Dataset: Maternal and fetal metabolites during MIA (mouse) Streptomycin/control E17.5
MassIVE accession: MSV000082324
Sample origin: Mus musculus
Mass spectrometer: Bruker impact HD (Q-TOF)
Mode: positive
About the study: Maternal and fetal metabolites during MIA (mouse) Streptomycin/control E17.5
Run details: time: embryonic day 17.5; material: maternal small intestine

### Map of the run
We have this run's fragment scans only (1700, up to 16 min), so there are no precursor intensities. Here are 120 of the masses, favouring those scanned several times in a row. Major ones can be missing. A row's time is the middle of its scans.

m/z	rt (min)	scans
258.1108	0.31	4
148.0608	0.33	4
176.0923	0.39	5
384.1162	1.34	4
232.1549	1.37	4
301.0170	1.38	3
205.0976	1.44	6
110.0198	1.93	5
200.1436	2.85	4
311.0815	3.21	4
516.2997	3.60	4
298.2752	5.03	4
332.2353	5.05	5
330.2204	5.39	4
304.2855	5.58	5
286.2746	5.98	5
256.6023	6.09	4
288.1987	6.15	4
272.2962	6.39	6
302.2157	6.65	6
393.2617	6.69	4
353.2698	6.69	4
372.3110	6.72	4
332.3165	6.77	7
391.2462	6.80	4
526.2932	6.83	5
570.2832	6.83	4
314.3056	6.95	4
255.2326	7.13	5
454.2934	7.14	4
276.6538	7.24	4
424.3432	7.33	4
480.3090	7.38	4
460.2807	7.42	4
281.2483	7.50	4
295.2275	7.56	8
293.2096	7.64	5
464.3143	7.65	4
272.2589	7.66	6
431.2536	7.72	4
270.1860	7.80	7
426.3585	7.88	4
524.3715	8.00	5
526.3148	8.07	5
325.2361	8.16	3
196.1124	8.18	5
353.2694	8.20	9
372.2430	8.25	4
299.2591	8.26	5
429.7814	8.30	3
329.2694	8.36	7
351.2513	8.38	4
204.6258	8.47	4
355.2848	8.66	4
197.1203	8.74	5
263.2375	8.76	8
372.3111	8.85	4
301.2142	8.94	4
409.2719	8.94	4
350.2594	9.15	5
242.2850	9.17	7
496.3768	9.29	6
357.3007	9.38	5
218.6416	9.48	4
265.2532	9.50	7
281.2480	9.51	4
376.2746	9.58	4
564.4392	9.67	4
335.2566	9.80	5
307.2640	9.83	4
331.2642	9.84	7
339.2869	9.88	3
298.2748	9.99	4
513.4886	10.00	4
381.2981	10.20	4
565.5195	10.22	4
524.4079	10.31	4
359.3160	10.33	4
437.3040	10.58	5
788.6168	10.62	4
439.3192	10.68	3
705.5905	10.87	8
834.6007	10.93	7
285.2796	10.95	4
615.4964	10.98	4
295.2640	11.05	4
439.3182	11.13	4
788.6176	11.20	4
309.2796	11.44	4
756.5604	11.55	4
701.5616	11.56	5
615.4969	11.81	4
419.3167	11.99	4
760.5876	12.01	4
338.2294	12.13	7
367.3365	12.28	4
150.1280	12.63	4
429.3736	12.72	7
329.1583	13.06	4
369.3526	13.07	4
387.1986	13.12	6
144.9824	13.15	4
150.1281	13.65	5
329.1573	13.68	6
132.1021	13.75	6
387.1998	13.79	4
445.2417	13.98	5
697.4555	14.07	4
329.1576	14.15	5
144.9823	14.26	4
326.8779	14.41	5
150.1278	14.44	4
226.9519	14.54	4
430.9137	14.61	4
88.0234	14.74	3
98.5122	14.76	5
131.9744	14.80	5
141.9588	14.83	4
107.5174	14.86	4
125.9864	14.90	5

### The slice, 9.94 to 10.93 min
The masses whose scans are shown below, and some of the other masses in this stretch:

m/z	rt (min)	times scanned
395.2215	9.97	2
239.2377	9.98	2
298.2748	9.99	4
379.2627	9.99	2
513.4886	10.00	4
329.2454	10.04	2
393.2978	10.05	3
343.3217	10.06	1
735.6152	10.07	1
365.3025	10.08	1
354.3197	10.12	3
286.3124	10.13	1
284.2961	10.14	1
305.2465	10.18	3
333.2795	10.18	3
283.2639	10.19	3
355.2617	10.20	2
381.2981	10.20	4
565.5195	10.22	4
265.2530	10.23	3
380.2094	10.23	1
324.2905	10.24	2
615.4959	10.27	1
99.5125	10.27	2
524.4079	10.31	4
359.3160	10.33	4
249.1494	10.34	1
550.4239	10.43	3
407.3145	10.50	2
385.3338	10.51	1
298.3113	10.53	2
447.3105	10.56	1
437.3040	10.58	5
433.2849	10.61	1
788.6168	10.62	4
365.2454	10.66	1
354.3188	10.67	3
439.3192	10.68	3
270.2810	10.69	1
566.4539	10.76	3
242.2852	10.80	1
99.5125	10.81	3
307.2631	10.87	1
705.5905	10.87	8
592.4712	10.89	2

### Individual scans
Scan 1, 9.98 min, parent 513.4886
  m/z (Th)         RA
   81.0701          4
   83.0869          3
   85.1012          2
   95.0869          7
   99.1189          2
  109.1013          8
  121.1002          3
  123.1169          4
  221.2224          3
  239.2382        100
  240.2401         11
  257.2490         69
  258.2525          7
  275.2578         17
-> Assigned product ions: 275.2578 C16H35O3+, 239.2382 C16H31O+, 109.1013 C8H13+, 81.0701 C6H9+. Composition C32H65O4+; not identified further. Estimated probability 1.00.

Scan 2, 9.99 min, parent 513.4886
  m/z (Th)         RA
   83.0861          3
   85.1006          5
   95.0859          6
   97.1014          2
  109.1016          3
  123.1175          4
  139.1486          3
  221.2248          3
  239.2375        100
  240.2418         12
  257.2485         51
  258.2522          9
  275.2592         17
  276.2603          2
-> Fragments: 257.2485 C16H33O2+, 239.2375 C16H31O+. Composition C32H65O4+; not identified further. Estimated probability 1.00.

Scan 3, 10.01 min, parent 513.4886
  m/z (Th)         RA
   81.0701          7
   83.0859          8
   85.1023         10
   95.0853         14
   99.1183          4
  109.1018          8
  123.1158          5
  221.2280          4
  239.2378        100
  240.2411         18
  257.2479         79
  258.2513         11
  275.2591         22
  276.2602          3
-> Fragments: 275.2591 C16H35O3+, 257.2479 C16H33O2+, 239.2378 C16H31O+, 109.1018 C8H13+, 95.0853 C7H11+, 83.0859 C6H11+. Composition C32H65O4+; not identified further. Estimated probability 1.00. Likely class: Fatty Acyls.

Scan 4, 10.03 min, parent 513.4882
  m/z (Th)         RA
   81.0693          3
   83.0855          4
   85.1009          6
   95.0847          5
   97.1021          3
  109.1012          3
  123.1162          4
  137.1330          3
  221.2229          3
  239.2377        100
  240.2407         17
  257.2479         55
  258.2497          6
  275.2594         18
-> Assigned ions: 275.2594 C16H35O3+, 257.2479 C16H33O2+, 239.2377 C16H31O+, 123.1162 C9H15+, 95.0847 C7H11+, 85.1009 C6H13+. Composition C32H65O4+; not identified further. Estimated probability 1.00. Likely class: Fatty Acyls.

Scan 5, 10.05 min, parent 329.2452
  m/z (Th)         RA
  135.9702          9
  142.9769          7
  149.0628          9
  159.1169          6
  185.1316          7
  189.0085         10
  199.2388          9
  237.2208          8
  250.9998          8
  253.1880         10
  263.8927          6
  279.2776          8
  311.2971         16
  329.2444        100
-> Best ion formula, uncertain: C20H34NaO2+. This ion alone may not settle the call.

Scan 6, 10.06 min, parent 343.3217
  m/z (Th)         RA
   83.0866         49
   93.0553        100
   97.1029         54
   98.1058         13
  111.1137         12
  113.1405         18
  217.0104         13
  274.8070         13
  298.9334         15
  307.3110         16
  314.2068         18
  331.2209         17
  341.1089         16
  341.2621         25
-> A weak lead: MG O-18:1, C21H42O3, [M+H]+. Some main peaks are unassigned, so the spectrum may be mixed.

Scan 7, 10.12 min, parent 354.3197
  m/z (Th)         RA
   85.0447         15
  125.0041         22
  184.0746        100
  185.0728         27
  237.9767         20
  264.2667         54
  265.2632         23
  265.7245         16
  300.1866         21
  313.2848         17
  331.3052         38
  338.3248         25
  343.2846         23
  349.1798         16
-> Formula: undetermined. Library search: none.

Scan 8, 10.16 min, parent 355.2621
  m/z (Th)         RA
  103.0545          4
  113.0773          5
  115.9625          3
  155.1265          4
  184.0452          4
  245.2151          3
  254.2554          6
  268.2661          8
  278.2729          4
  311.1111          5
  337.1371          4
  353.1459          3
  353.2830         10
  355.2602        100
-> Best ion formula, uncertain: C22H36NaO2+. This ion alone may not settle the call.

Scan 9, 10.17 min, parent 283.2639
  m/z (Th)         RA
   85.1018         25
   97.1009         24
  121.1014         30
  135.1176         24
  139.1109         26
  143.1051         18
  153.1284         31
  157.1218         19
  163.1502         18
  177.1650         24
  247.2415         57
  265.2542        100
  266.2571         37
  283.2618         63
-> Mass differences fit H2O to 265.2542. Assigned ions: 247.2415 C18H31+, 153.1284 C10H17O+, 121.1014 C9H13+. Composition C18H35O2+; not identified further. Estimated probability 1.00.

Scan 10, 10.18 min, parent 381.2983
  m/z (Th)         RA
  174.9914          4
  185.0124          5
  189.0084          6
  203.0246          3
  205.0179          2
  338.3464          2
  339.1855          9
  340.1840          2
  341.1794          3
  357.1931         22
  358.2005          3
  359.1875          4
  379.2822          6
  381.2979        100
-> Best ion formula, uncertain: C21H42NaO4+. This ion alone may not settle the call.

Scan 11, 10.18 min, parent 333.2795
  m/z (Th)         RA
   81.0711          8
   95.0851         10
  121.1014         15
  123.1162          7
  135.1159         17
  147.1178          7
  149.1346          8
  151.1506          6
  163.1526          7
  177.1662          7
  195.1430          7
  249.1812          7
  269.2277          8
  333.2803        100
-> Assigned ions: 269.2277 C20H29+, 147.1178 C11H15+, 121.1014 C9H13+, 95.0851 C7H11+. Composition C22H37O2+; not identified further.

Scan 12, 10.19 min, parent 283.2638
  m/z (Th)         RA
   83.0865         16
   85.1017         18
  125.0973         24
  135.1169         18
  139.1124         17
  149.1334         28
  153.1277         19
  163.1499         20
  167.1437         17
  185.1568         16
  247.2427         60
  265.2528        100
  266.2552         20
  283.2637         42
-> Peaks explained: 265.2528 C18H33O+, 247.2427 C18H31+, 149.1334 C11H17+. Composition C18H35O2+; not identified further. Estimated probability 1.00.

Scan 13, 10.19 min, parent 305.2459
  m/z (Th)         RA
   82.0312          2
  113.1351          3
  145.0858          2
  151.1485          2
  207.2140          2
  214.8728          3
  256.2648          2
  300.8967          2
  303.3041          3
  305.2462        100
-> Composition C18H34NaO2+; not identified further. This ion alone may not settle the call.

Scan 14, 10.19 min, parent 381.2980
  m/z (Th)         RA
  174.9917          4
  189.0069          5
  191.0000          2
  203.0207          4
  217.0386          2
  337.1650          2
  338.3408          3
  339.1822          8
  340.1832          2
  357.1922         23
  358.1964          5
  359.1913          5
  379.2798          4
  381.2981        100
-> Best ion formula, uncertain: C21H42NaO4+. This ion alone may not settle the call.

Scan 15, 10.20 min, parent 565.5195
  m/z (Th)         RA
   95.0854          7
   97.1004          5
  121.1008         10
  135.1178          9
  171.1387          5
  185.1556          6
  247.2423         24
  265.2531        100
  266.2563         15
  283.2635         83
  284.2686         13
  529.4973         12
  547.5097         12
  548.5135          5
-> Fragment formulas: 283.2635 C18H35O2+, 265.2531 C18H33O+. Composition C36H69O4+; not identified further. Estimated probability 1.00.

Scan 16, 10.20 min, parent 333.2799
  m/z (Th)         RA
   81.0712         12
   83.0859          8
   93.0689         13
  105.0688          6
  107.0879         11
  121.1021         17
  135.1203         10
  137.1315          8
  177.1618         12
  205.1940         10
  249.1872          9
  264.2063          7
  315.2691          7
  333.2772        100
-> Mass differences fit H2O to 315.2691. Fragment formulas: 315.2691 C22H35O+, 121.1021 C9H13+, 83.0859 C6H11+. A weak lead: FA 22:4, C22H36O2, [M+H]+.

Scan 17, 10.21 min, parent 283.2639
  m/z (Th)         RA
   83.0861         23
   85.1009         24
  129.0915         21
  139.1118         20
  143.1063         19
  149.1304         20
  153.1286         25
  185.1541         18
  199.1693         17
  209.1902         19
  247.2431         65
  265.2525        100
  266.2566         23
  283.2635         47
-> Peaks explained: 265.2525 C18H33O+, 247.2431 C18H31+, 139.1118 C9H15O+, 129.0915 C7H13O2+, 85.1009 C6H13+, 83.0861 C6H11+. Composition C18H35O2+; not identified further. Estimated probability 1.00.

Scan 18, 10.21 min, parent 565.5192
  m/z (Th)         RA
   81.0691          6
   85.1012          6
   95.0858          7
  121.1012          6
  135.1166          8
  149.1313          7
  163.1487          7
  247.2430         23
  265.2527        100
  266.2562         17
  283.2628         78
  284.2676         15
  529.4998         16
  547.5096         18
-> Assigned product ions: 283.2628 C18H35O2+, 265.2527 C18H33O+, 247.2430 C18H31+. Composition C36H69O4+; not identified further. Estimated probability 1.00.

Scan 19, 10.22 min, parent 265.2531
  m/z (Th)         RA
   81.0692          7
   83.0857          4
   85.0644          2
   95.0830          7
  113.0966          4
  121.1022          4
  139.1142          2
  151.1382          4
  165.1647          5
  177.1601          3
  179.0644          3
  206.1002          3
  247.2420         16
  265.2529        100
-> Fragments: 247.2420 C18H31+, 165.1647 C12H21+, 121.1022 C9H13+, 113.0966 C7H13O+, 83.0857 C6H11+, 81.0692 C6H9+. Composition C18H33O+; not identified further. Estimated probability 1.00.

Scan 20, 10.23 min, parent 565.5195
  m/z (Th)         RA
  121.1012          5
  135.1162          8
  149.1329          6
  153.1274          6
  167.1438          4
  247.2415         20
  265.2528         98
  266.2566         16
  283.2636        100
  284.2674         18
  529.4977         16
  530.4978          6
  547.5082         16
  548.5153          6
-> Assigned ions: 547.5082 C36H67O3+, 529.4977 C36H65O2+, 283.2636 C18H35O2+, 265.2528 C18H33O+, 247.2415 C18H31+, 135.1162 C10H15+. Composition C36H69O4+; not identified further. Estimated probability 1.00.

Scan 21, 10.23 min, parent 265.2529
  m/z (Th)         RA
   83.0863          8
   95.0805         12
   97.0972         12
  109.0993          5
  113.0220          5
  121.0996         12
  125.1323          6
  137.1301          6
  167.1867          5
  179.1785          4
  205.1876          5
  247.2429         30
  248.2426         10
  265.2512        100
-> Mass differences fit H2O to 247.2429. Small ions: 125.1323 C9H17+. Formula: undetermined. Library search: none.

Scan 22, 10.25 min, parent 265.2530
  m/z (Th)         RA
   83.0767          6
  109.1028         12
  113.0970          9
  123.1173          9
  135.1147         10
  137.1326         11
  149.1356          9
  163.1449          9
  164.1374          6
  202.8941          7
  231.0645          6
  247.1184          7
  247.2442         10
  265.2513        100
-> Fragments: 137.1326 C10H17+, 123.1173 C9H15+. Best ion formula, uncertain: C18H33O+.

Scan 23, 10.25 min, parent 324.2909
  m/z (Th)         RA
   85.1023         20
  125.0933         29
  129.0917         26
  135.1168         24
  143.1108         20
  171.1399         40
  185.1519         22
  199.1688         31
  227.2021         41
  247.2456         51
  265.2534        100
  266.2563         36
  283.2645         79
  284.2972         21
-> Best ion formula, uncertain: C20H38NO2+. A better scan would help confirm this.

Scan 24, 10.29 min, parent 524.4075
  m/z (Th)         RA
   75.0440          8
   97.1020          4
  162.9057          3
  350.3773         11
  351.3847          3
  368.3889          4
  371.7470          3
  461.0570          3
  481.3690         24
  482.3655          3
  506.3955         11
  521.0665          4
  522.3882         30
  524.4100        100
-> Mass differences fit H2O to 506.3955. Best ion formula, uncertain: C27H59NO6P+.

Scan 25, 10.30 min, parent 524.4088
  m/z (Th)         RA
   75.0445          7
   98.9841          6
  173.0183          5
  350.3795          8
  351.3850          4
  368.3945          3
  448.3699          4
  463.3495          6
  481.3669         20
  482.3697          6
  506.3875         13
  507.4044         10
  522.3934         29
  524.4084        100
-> Fragments: 481.3669 C25H54O6P+, 350.3795 C24H48N+. Best ion formula, uncertain: C27H59NO6P+.

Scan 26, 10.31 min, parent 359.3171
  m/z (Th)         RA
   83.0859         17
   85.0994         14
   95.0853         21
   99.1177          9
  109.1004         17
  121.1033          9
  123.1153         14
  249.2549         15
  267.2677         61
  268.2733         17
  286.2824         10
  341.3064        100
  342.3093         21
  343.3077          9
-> Mass differences fit H2O to 341.3064. A weak lead: MG 18:0, C21H42O4, [M+H]+. A better scan would help confirm this. Estimated probability 0.64.

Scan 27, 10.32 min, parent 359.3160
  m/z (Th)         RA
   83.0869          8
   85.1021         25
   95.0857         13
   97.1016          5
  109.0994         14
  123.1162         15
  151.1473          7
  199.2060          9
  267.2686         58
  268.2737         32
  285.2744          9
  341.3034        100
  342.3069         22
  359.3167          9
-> Composition C21H43O4+; not identified further. A better scan would help confirm this.

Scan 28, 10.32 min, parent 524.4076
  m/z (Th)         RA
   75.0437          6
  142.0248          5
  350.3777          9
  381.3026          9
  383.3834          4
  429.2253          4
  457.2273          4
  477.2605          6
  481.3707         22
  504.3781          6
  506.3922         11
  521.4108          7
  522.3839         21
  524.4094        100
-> Assigned product ions: 350.3777 C24H48N+, 75.0437 C3H7O2+. Best ion formula, uncertain: C27H59NO6P+.

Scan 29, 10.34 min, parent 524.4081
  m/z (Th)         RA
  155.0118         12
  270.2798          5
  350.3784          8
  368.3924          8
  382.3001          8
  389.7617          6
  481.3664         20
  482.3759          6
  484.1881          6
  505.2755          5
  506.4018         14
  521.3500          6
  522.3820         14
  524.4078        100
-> Fragments: 481.3664 C25H54O6P+, 350.3784 C24H48N+, 270.2798 C17H36NO+. Best ion formula, uncertain: C27H59NO6P+.

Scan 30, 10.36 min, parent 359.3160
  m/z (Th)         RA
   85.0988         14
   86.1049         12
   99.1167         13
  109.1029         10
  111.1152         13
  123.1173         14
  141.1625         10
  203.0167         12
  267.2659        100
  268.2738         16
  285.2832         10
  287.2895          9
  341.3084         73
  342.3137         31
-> Assigned product ions: 123.1173 C9H15+, 99.1167 C7H15+. Composition C21H43O4+; not identified further.

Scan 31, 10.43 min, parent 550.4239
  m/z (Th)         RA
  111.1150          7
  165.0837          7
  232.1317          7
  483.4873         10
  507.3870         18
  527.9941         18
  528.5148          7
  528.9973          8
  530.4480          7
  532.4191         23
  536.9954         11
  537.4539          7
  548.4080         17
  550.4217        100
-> Formula: undetermined. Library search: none.

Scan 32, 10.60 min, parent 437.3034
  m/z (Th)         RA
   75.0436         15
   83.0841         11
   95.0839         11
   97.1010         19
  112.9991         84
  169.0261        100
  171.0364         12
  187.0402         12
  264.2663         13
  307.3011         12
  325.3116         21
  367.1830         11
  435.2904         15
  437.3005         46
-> Small ions: 97.1010 C7H13+, 75.0436 C3H7O2+. Formula: undetermined. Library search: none.

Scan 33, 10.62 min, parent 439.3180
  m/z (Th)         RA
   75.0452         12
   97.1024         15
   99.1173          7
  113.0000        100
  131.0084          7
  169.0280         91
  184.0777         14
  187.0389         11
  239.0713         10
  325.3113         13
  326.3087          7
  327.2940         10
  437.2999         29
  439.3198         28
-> Assigned ions: 325.3113 C21H41O2+, 113.0000 CH6O4P+, 99.1173 C7H15+. Ion C22H48O6P+, likely [M+H]+ of C22H47O6P; structure open.

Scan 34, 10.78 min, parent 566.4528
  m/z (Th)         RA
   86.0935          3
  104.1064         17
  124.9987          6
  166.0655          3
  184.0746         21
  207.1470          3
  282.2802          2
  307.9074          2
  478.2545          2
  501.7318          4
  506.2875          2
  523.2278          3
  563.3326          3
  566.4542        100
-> Composition C30H65NO6P+; not identified further. A better scan would help confirm this.

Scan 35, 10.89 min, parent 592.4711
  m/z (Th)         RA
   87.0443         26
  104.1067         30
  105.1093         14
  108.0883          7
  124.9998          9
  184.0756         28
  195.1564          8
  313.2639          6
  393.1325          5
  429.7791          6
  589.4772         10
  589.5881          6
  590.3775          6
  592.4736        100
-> A weak lead: LPC O-24:1, C32H66NO6P, [M+H]+.

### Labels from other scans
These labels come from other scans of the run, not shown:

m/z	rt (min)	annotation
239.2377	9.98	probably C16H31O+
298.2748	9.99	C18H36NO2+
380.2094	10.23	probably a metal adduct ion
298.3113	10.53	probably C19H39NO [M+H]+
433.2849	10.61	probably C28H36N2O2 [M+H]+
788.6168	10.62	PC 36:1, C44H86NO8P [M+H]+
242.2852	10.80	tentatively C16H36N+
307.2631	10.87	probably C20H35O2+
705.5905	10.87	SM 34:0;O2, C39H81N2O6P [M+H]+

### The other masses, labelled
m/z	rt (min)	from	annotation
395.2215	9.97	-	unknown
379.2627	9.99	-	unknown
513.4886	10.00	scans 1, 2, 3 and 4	C32H65O4+
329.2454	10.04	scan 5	tentatively C20H34NaO2+
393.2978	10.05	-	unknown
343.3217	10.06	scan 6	tentatively MG O-18:1, C21H42O3 [M+H]+ (the spectrum may be mixed)
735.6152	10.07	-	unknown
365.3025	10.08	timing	probably [M+Na]+ of the molecule that gives 343.3217 (tentatively MG O-18:1)
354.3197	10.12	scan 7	unknown
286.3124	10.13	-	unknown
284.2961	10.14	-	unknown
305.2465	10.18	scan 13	probably C18H34NaO2+
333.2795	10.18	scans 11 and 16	tentatively FA 22:4, C22H36O2 [M+H]+
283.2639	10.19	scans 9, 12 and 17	C18H35O2+
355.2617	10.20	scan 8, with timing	probably [M+Na]+ of the molecule that gives 333.2795 (tentatively FA 22:4)
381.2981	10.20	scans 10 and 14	tentatively C21H42NaO4+
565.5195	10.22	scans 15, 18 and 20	C36H69O4+
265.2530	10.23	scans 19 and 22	C18H33O+
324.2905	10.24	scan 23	tentatively C20H38NO2+
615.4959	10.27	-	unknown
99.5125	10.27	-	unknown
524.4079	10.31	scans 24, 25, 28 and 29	tentatively C27H59NO6P+
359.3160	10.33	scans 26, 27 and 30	tentatively MG 18:0, C21H42O4 [M+H]+
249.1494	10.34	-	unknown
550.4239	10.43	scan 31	unknown
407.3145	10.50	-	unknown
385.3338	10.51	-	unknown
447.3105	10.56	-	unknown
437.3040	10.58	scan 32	unknown
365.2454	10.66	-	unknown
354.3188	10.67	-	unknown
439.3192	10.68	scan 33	probably C22H47O6P [M+H]+
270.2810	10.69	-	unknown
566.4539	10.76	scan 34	probably C30H65NO6P+
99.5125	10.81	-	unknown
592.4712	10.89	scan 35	tentatively LPC O-24:1, C32H66NO6P [M+H]+

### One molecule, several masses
- At 10.06 min, 2 masses probably come from one molecule, tentatively MG O-18:1 (C21H42O3): 343.3217 [M+H]+ and 365.3025 [M+Na]+.
- At 10.18 min, 2 masses probably come from one molecule, tentatively FA 22:4 (C22H36O2): 333.2795 [M+H]+ and 355.2617 [M+Na]+.